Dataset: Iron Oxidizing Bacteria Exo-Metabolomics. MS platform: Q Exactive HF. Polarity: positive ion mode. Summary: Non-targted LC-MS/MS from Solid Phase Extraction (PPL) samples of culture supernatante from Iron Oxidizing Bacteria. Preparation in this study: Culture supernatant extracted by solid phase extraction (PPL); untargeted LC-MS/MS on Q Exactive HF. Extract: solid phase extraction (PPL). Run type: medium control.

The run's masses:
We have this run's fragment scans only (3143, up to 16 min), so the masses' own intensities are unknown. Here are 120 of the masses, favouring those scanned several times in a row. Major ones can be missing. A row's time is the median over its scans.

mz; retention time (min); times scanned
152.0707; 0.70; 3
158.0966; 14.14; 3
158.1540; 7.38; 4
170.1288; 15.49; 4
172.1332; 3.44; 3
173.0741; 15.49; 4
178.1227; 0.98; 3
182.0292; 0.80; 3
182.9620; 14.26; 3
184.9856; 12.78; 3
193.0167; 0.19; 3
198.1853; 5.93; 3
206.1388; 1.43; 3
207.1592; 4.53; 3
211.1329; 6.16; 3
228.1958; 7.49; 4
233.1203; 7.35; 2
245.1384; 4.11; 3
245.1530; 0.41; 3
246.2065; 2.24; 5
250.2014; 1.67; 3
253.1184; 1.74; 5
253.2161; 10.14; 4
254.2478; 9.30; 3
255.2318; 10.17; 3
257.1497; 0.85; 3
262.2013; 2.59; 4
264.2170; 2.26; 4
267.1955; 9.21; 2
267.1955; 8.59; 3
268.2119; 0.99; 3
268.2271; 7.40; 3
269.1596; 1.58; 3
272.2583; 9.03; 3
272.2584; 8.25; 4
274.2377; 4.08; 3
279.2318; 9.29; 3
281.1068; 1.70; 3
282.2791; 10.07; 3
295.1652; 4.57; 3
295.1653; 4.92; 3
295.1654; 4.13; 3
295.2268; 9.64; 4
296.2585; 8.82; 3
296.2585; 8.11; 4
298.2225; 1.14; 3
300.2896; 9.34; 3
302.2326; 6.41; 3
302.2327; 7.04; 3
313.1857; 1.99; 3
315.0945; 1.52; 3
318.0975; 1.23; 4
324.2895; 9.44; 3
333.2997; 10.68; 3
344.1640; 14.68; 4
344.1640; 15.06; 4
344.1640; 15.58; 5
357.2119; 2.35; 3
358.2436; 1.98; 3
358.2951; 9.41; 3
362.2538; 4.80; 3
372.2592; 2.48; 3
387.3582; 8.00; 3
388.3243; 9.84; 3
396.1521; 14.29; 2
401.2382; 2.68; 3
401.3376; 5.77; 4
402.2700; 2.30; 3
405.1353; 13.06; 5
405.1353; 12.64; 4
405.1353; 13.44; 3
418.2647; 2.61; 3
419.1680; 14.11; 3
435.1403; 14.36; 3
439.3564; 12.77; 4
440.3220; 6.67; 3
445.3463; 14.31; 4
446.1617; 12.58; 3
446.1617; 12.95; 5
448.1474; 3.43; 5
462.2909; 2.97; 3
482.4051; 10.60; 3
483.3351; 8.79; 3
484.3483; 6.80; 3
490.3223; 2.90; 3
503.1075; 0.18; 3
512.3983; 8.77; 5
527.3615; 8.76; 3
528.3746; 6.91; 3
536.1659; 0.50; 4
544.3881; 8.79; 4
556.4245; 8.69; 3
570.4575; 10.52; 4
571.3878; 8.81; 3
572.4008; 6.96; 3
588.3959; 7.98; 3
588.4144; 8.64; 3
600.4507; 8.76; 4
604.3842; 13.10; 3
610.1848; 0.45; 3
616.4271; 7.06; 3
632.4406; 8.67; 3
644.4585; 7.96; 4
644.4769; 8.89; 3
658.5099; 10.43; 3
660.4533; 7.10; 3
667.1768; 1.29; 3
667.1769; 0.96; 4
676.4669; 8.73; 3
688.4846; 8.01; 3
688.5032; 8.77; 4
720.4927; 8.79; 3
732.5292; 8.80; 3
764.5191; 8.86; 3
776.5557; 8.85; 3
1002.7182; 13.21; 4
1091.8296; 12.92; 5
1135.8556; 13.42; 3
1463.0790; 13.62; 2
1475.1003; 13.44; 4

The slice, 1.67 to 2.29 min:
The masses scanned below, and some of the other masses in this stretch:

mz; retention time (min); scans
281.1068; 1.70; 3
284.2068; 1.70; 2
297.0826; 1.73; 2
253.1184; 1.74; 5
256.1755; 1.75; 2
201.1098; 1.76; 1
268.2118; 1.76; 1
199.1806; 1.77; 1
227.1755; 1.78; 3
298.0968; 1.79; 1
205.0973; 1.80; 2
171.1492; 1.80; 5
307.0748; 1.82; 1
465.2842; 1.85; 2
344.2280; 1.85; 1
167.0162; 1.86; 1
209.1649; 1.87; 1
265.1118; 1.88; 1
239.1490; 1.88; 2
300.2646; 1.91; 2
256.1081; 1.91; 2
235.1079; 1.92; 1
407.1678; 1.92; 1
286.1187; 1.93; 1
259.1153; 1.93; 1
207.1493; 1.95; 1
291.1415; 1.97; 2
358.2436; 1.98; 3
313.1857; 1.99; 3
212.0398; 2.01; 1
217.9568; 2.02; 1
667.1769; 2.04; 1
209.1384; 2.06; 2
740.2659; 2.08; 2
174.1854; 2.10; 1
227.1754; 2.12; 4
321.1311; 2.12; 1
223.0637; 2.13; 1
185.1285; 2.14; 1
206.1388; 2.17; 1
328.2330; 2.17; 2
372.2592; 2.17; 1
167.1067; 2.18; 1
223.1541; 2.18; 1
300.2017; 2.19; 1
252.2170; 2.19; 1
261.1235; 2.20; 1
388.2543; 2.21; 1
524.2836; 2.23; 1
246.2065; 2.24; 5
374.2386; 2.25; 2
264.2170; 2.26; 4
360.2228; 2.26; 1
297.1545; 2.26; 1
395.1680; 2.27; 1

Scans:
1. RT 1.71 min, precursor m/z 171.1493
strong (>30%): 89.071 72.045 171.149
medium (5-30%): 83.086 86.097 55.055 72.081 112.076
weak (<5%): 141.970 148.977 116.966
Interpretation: Likely formula C9H18N2O ([M+H]+, ion C9H19N2O+). Estimated probability 0.93.
Peaks: m/z 55.055 C4H7+ | m/z 72.045 C3H6NO+ (loss of C6H13N) | m/z 72.081 C4H10N+ (loss of C5H9NO) | m/z 83.086 C6H11+ (loss of C3H8N2O) | m/z 86.097 C5H12N+ (loss of C4H7NO) | m/z 89.071 C3H9N2O+ (loss of C6H10) | m/z 112.076 C6H10NO+ (loss of C3H9N) | m/z 171.149 C9H19N2O+ (precursor)
Ranked candidates for C9H18N2O [M+H]+: 3-Cyclohexyl-1,1-dimethylurea, CN(C)C(=O)NC1CCCCC1 (30%) | not listed (70%)

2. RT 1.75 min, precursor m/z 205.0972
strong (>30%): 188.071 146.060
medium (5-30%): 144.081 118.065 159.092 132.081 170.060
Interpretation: [M+H]+ of C11H12N2O2, probably Tryptophan, NC(Cc1c[nH]c2ccccc12)C(=O)O. Estimated probability 0.83. Class: Indoles and derivatives.
Peaks: m/z 118.065 C8H8N+ (piece *c1c[nH]c2ccccc12) | m/z 132.081 C9H10N+ (piece *Cc1c[nH]c2ccccc12) | m/z 144.081 C10H10N+ (loss of CH3NO2) | m/z 146.060 C9H8NO+ (loss of C2H5NO) | m/z 159.092 C10H11N2+ tryptophan immonium | m/z 170.060 C11H8NO+ (loss of H2O + NH3) | m/z 188.071 C11H10NO2+ (loss of NH3)
Ranked candidates for C11H12N2O2 [M+H]+: Tryptophan, NC(Cc1c[nH]c2ccccc12)C(=O)O (83%) | not listed (17%)

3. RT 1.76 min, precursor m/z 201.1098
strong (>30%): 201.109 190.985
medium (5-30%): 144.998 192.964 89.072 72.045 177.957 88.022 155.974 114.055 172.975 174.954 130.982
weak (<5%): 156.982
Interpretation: No confident formula. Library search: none.

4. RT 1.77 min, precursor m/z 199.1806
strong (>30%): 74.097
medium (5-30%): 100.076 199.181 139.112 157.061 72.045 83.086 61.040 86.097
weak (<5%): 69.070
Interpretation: The ion is C11H23N2O+. Estimated probability 1.00. Class: Organic carbonic acids and derivatives. Possibly formed in the source.
Peaks: m/z 69.070 C5H9+ | m/z 72.045 C3H6NO+ | m/z 74.097 C4H12N+ | m/z 83.086 C6H11+ | m/z 86.097 C5H12N+ | m/z 100.076 C5H10NO+ (loss of C6H13N) | m/z 139.112 C9H15O+ (loss of C2H8N2) | m/z 199.181 C11H23N2O+ (precursor)

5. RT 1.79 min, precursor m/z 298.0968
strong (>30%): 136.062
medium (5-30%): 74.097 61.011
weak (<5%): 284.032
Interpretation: [M+H]+ of C11H15N5O3S: 5'-methylthioadenosine, CSCC1OC(n2cnc3c(N)ncnc32)C(O)C1O. Estimated probability 0.93.
Peaks: m/z 61.011 C2H5S+ | m/z 74.097 C4H12N+ | m/z 136.062 C5H6N5+ protonated adenine
Ranked candidates for C11H15N5O3S [M+H]+: 5'-methylthioadenosine, CSCC1OC(n2cnc3c(N)ncnc32)C(O)C1O (93%) | not listed (7%)

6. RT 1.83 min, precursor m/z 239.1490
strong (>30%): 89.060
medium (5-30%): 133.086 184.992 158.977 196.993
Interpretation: Likely formula C10H22O6 ([M+H]+, ion C10H23O6+). Estimated probability 0.99.
Peaks: m/z 89.060 C4H9O2+ | m/z 133.086 C6H13O3+
Ranked candidates for C10H22O6 [M+H]+: pentaethylene glycol, OCCOCCOCCOCCOCCO (43%) | not listed (57%)

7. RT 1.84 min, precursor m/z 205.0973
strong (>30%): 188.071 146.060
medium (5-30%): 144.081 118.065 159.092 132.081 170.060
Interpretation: [M+H]+ of Tryptophan (C11H12N2O2); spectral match. NC(Cc1c[nH]c2ccccc12)C(=O)O Alternative with the same formula: O=C(O)CNCc1c[nH]c2ccccc12.
Peaks: m/z 118.065 C8H8N+ (loss of C3H5NO2) | m/z 132.081 C9H10N+ (loss of C2H3NO2) | m/z 144.081 C10H10N+ (loss of CH3NO2) | m/z 146.060 C9H8NO+ (loss of C2H5NO) | m/z 159.092 C10H11N2+ (loss of CH2O2) | m/z 170.060 C11H8NO+ (loss of H2O + NH3) | m/z 188.071 C11H10NO2+ (loss of NH3)

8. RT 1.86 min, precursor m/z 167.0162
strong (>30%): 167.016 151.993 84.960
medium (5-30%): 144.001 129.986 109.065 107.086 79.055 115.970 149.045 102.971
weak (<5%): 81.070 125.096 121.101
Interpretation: Low-mass fragments fit 79.055 C6H7+. No confident formula. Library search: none.

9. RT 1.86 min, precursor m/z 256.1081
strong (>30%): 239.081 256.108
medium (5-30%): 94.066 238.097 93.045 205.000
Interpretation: The ion is C14H14N3O2+. Estimated probability 0.97.
Peaks: m/z 93.045 C5H5N2+ | m/z 94.066 C6H8N+ | m/z 239.081 C14H11N2O2+ (loss of NH3) | m/z 256.108 C14H14N3O2+ (precursor)

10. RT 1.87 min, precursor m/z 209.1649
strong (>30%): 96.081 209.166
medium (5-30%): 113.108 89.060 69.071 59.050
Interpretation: The ion is C12H21N2O+. Estimated probability 0.97.
Peaks: m/z 59.050 C3H7O+ | m/z 69.071 C5H9+ | m/z 96.081 C6H10N+ | m/z 113.108 C6H13N2+ (loss of C6H8O) | m/z 209.166 C12H21N2O+ (precursor)

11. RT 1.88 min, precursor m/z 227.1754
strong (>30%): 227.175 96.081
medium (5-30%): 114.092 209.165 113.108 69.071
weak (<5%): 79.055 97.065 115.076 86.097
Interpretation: The ion is C12H23N2O2+. Estimated probability 0.99.
Peaks: m/z 69.071 C5H9+ | m/z 79.055 C6H7+ | m/z 86.097 C5H12N+ | m/z 96.081 C6H10N+ | m/z 97.065 C6H9O+ | m/z 113.108 C6H13N2+ | m/z 114.092 C6H12NO+ | m/z 115.076 C6H11O2+ | m/z 209.165 C12H21N2O+ (loss of H2O) | m/z 227.175 C12H23N2O2+ (precursor)

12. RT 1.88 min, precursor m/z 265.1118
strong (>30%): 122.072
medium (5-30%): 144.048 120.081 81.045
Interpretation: The ion is C12H17N4OS+. Estimated probability 1.00.
Peaks: m/z 81.045 C4H5N2+ | m/z 120.081 C8H10N+ | m/z 122.072 C6H8N3+ | m/z 144.048 C6H10NOS+

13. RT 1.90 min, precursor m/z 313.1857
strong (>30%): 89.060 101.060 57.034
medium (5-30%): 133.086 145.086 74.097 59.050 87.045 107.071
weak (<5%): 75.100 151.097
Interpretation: Likely formula C13H28O8 ([M+H]+, ion C13H29O8+). Estimated probability 0.99.
Peaks: m/z 57.034 C3H5O+ | m/z 59.050 C3H7O+ | m/z 87.045 C4H7O2+ | m/z 89.060 C4H9O2+ | m/z 101.060 C5H9O2+ | m/z 107.071 C4H11O3+ | m/z 133.086 C6H13O3+ | m/z 145.086 C7H13O3+ | m/z 151.097 C6H15O4+
Ranked candidates for C13H28O8 [M+H]+: OCCOCCOCCOCC(O)COCCOCCO (in silico) (13%) | OCCOCCOCCOCC(CO)OCCOCCO (8%) | OCCOCCOCC(COCCO)OCCOCCO (4%) | pentaerythritol ethoxylate (3/4 EO/OH), OCCOCC(COCCO)(COCCO)COCCO (3%) | not listed (72%)

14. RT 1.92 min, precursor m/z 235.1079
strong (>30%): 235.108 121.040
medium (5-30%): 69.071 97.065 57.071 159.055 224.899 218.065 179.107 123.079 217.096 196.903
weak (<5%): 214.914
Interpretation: Likely formula C12H14N2O3 ([M+H]+, ion C12H15N2O3+). Estimated probability 0.92.
Peaks: m/z 57.071 C4H9+ | m/z 69.071 C5H9+ | m/z 97.065 C6H9O+ | m/z 121.040 C6H5N2O+ | m/z 159.055 C9H7N2O+ (loss of C3H8O2) | m/z 179.107 C11H15O2+ (loss of CN2O) | m/z 235.108 C12H15N2O3+ (precursor)

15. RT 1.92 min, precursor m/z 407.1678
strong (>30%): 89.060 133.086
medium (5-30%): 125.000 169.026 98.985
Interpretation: Likely formula C14H31O11P ([M+H]+, ion C14H32O11P+). Estimated probability 0.97.
Peaks: m/z 89.060 C4H9O2+ | m/z 98.985 H4O4P+ | m/z 125.000 C2H6O4P+ | m/z 133.086 C6H13O3+ | m/z 169.026 C4H10O5P+
Ranked candidates for C14H31O11P [M+H]+: O=P(O)(O)OCCOCCOCCOCCOCCOCCOCCO (in silico) (20%) | not listed (80%)

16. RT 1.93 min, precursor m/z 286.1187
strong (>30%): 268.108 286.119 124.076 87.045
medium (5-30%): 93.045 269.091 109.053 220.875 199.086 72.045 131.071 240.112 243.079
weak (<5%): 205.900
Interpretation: Likely formula C15H15N3O3 ([M+H]+, ion C15H16N3O3+). Estimated probability 0.90.
Peaks: m/z 72.045 C3H6NO+ | m/z 87.045 C4H7O2+ | m/z 93.045 C5H5N2+ | m/z 109.053 C6H7NO+• | m/z 124.076 C7H10NO+ | m/z 131.071 C6H11O3+ | m/z 268.108 C15H14N3O2+ (loss of H2O) | m/z 286.119 C15H16N3O3+ (precursor)

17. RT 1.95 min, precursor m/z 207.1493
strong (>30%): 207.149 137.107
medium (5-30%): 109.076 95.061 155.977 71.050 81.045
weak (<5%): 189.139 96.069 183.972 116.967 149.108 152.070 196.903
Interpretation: The ion is C12H19N2O+. Estimated probability 0.94.
Peaks: m/z 71.050 C4H7O+ | m/z 81.045 C4H5N2+ | m/z 95.061 C5H7N2+ | m/z 109.076 C6H9N2+ (loss of C6H10O) | m/z 137.107 C8H13N2+ (loss of C4H6O) | m/z 149.108 C9H13N2+ (loss of C3H6O) | m/z 189.139 C12H17N2+ (loss of H2O) | m/z 207.149 C12H19N2O+ (precursor)

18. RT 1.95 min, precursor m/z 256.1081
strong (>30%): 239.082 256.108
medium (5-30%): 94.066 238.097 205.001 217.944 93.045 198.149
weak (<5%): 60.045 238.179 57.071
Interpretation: The ion is C14H14N3O2+. Estimated probability 0.97.
Peaks: m/z 57.071 C4H9+ | m/z 60.045 C2H6NO+ | m/z 93.045 C5H5N2+ | m/z 94.066 C6H8N+ | m/z 239.082 C14H11N2O2+ (loss of NH3) | m/z 256.108 C14H14N3O2+ (precursor)

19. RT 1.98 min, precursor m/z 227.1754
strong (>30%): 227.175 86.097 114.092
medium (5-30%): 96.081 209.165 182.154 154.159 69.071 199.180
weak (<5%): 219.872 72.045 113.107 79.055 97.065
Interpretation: The ion is C12H23N2O2+. Estimated probability 1.00.
Peaks: m/z 69.071 C5H9+ | m/z 72.045 C3H6NO+ | m/z 79.055 C6H7+ | m/z 86.097 C5H12N+ | m/z 96.081 C6H10N+ | m/z 97.065 C6H9O+ | m/z 113.107 C6H13N2+ | m/z 114.092 C6H12NO+ | m/z 154.159 C10H20N+ (loss of C2H3NO2) | m/z 182.154 C11H20NO+ (loss of CH3NO) | m/z 209.165 C12H21N2O+ (loss of H2O) | m/z 227.175 C12H23N2O2+ (precursor)

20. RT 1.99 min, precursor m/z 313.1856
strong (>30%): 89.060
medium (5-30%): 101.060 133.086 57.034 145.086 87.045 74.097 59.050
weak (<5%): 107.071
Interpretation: Likely formula C13H28O8 ([M+H]+, ion C13H29O8+). Estimated probability 0.99. Class: Glycerolipids.
Peaks: m/z 57.034 C3H5O+ | m/z 59.050 C3H7O+ | m/z 87.045 C4H7O2+ | m/z 89.060 C4H9O2+ | m/z 101.060 C5H9O2+ | m/z 107.071 C4H11O3+ | m/z 133.086 C6H13O3+ | m/z 145.086 C7H13O3+
Ranked candidates for C13H28O8 [M+H]+: OCCOCCOCCOCC(O)COCCOCCO (in silico) (13%) | OCCOCCOCCOCC(CO)OCCOCCO (8%) | OCCOCCOCC(COCCO)OCCOCCO (4%) | pentaerythritol ethoxylate (3/4 EO/OH), OCCOCC(COCCO)(COCCO)COCCO (3%) | not listed (72%)

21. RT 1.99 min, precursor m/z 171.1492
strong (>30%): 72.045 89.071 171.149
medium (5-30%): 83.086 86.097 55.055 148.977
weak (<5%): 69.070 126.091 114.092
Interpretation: Likely formula C9H18N2O ([M+H]+, ion C9H19N2O+). Estimated probability 0.93.
Peaks: m/z 55.055 C4H7+ | m/z 69.070 C5H9+ | m/z 72.045 C3H6NO+ (loss of C6H13N) | m/z 83.086 C6H11+ (loss of C3H8N2O) | m/z 86.097 C5H12N+ (loss of C4H7NO) | m/z 89.071 C3H9N2O+ (loss of C6H10) | m/z 114.092 C6H12NO+ (loss of C3H7N) | m/z 126.091 C7H12NO+ (loss of C2H7N) | m/z 171.149 C9H19N2O+ (precursor)
Ranked candidates for C9H18N2O [M+H]+: 3-Cyclohexyl-1,1-dimethylurea, CN(C)C(=O)NC1CCCCC1 (30%) | not listed (70%)

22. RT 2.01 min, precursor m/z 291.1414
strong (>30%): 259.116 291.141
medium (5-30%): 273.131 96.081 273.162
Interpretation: Best ion formula, uncertain: C11H24NaO7+. Another ion of the same compound would help confirm this. Estimated probability 0.82.
Peaks: m/z 259.116 C10H20NaO6+ (loss of CH4O) | m/z 273.131 C11H22NaO6+ (loss of H2O) | m/z 291.141 C11H24NaO7+ (precursor)

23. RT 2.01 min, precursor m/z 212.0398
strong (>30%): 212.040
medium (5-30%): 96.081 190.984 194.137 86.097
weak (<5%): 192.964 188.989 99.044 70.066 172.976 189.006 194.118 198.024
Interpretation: Low-mass fragments fit 99.044 C5H7O2+, 70.066 C4H8N+. Often a marker: 70.066 (proline immonium); isomers are possible. No confident formula. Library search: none.

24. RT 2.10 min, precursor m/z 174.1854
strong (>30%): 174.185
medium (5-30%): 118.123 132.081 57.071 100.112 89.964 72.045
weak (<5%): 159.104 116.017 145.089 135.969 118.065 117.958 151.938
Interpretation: Likely formula C10H23NO ([M+H]+, ion C10H24NO+).

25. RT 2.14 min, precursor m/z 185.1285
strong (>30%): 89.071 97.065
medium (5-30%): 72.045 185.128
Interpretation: The ion is C9H17N2O2+. Estimated probability 0.99.
Peaks: m/z 72.045 C3H6NO+ | m/z 89.071 C3H9N2O+ (loss of C6H8O) | m/z 97.065 C6H9O+ (loss of C3H8N2O) | m/z 185.128 C9H17N2O2+ (precursor)

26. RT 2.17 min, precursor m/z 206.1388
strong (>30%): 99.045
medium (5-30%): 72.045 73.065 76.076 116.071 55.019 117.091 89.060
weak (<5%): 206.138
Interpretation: The ion is C9H20NO4+. Estimated probability 1.00.
Peaks: m/z 55.019 C3H3O+ | m/z 73.065 C4H9O+ | m/z 89.060 C4H9O2+ | m/z 99.045 C5H7O2+ | m/z 117.091 C6H13O2+ (loss of C3H7NO2) | m/z 206.138 C9H20NO4+ (precursor)

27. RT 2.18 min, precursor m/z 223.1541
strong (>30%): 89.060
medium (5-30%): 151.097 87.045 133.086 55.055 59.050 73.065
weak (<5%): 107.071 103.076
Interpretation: Likely formula C10H22O5 ([M+H]+, ion C10H23O5+). Estimated probability 0.96.
Peaks: m/z 55.055 C4H7+ | m/z 59.050 C3H7O+ | m/z 73.065 C4H9O+ | m/z 87.045 C4H7O2+ | m/z 89.060 C4H9O2+ | m/z 103.076 C5H11O2+ | m/z 107.071 C4H11O3+ | m/z 133.086 C6H13O3+ (loss of C4H10O2) | m/z 151.097 C6H15O4+ (loss of C4H8O)

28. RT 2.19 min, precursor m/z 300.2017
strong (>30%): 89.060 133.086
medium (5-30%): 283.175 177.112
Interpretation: [M+NH4]+ of C12H26O7: Hexaethylene glycol, OCCOCCOCCOCCOCCOCCO. Estimated probability 0.94.
Peaks: m/z 89.060 C4H9O2+ (piece *CCOCCO) | m/z 133.086 C6H13O3+ (piece *CCOCCOCCO) | m/z 283.175 C12H27O7+ (loss of NH3)
Ranked candidates for C12H26O7 [M+NH4]+: Hexaethylene glycol, OCCOCCOCCOCCOCCOCCO (94%) | not listed (6%)

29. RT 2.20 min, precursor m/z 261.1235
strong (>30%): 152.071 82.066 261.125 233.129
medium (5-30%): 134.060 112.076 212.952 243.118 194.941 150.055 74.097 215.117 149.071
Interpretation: The ion is C14H17N2O3+. Estimated probability 0.99.
Peaks: m/z 74.097 C4H12N+ | m/z 82.066 C5H8N+ | m/z 112.076 C6H10NO+ | m/z 134.060 C8H8NO+ | m/z 149.071 C8H9N2O+ | m/z 150.055 C8H8NO2+ | m/z 152.071 C8H10NO2+ | m/z 233.129 C13H17N2O2+ (loss of CO) | m/z 261.125 C14H17N2O3+ (precursor)

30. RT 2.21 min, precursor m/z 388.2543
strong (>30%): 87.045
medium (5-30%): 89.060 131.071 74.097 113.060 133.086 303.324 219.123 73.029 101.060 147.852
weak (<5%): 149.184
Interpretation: [M+NH4]+ of C16H34O9; best candidate, uncertain: Octaethylene glycol, OCCOCCOCCOCCOCCOCCOCCOCCO. Estimated probability 0.63.
Peaks: m/z 73.029 C3H5O2+ | m/z 87.045 C4H7O2+ | m/z 89.060 C4H9O2+ | m/z 101.060 C5H9O2+ | m/z 113.060 C6H9O2+ | m/z 131.071 C6H11O3+ | m/z 133.086 C6H13O3+
Ranked candidates for C16H34O9 [M+NH4]+: Octaethylene glycol, OCCOCCOCCOCCOCCOCCOCCOCCO (63%) | not listed (37%)

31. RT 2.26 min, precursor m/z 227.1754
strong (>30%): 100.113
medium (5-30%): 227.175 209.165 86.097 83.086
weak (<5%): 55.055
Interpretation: The ion is C12H23N2O2+. Estimated probability 0.99.
Peaks: m/z 55.055 C4H7+ | m/z 83.086 C6H11+ | m/z 86.097 C5H12N+ | m/z 100.113 C6H14N+ | m/z 209.165 C12H21N2O+ (loss of H2O) | m/z 227.175 C12H23N2O2+ (precursor)

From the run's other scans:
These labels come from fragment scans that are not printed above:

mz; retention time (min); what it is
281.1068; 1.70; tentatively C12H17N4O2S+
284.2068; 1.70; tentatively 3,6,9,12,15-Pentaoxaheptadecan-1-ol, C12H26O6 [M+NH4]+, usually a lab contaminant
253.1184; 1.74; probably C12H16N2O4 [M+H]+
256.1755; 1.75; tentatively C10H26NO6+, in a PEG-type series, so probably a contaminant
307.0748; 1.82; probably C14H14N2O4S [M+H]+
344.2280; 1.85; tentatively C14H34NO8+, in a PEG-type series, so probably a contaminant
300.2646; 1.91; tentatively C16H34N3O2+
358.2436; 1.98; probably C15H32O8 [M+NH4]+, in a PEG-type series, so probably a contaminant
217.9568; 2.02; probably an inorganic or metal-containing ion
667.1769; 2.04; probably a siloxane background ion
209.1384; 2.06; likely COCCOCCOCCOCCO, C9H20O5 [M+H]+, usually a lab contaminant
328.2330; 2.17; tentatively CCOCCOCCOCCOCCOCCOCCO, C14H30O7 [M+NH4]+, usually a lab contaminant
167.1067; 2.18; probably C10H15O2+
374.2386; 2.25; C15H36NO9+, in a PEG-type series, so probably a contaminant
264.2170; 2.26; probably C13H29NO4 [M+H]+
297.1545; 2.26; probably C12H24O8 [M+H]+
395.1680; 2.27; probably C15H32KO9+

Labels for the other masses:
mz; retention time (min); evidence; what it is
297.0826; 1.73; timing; probably [M+2Na-H]+ of the molecule that gives 253.1184 (C12H16N2O4)
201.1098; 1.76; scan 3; unknown
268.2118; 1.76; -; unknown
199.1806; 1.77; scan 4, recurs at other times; C11H23N2O+ (perhaps background, or a peak's tail)
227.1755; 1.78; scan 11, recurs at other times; C12H23N2O2+ (perhaps background, or a peak's tail)
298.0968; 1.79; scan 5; 5'-methylthioadenosine, C11H15N5O3S [M+H]+
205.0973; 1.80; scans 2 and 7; likely Tryptophan, C11H12N2O2 [M+H]+
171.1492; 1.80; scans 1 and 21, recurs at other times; probably C9H18N2O [M+H]+ (perhaps background, or a peak's tail)
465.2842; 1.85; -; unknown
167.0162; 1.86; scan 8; unknown
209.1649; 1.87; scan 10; C12H21N2O+
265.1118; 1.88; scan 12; C12H17N4OS+
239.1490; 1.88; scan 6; probably C10H22O6 [M+H]+
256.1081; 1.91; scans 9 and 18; C14H14N3O2+
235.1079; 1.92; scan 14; probably C12H14N2O3 [M+H]+
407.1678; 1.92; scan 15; probably C14H31O11P [M+H]+
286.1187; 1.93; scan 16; probably C15H15N3O3 [M+H]+
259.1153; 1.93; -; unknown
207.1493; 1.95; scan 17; C12H19N2O+
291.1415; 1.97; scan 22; tentatively C11H24NaO7+
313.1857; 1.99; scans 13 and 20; probably C13H28O8 [M+H]+, in a PEG-type series, so probably a contaminant
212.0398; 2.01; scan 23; unknown
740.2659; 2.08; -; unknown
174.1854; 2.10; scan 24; probably C10H23NO [M+H]+
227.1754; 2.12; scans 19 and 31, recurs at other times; C12H23N2O2+ (perhaps background, or a peak's tail)
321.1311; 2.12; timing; probably [M+K]+ of the molecule that gives 300.2017 (Hexaethylene glycol), usually a lab contaminant
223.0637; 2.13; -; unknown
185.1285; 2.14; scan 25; C9H17N2O2+
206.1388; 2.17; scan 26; C9H20NO4+
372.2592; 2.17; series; probably an ethoxylated polymer, in a series 44.026 Da apart in neutral mass
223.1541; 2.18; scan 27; probably C10H22O5 [M+H]+
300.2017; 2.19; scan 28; Hexaethylene glycol, C12H26O7 [M+NH4]+, usually a lab contaminant
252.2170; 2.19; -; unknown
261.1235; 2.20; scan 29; C14H17N2O3+
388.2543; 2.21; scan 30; tentatively Octaethylene glycol, C16H34O9 [M+NH4]+, usually a lab contaminant
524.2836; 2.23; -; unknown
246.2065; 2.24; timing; probably [M+H-H2O]+ of the molecule that gives 264.2170 (C13H29NO4)
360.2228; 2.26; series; probably an ethoxylated polymer, in a series 44.026 Da apart in neutral mass

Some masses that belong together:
- At 1.74 min, 2 masses probably come from one molecule, C12H16N2O4: 253.1184 [M+H]+ and 297.0826 [M+2Na-H]+.
- At 2.19 min, 2 masses probably come from one molecule, Hexaethylene glycol (C12H26O7), usually a lab contaminant: 300.2017 [M+NH4]+ and 321.1311 [M+K]+.
- At 2.26 min, 2 masses probably come from one molecule, C13H29NO4: 264.2170 [M+H]+ and 246.2065 [M+H-H2O]+.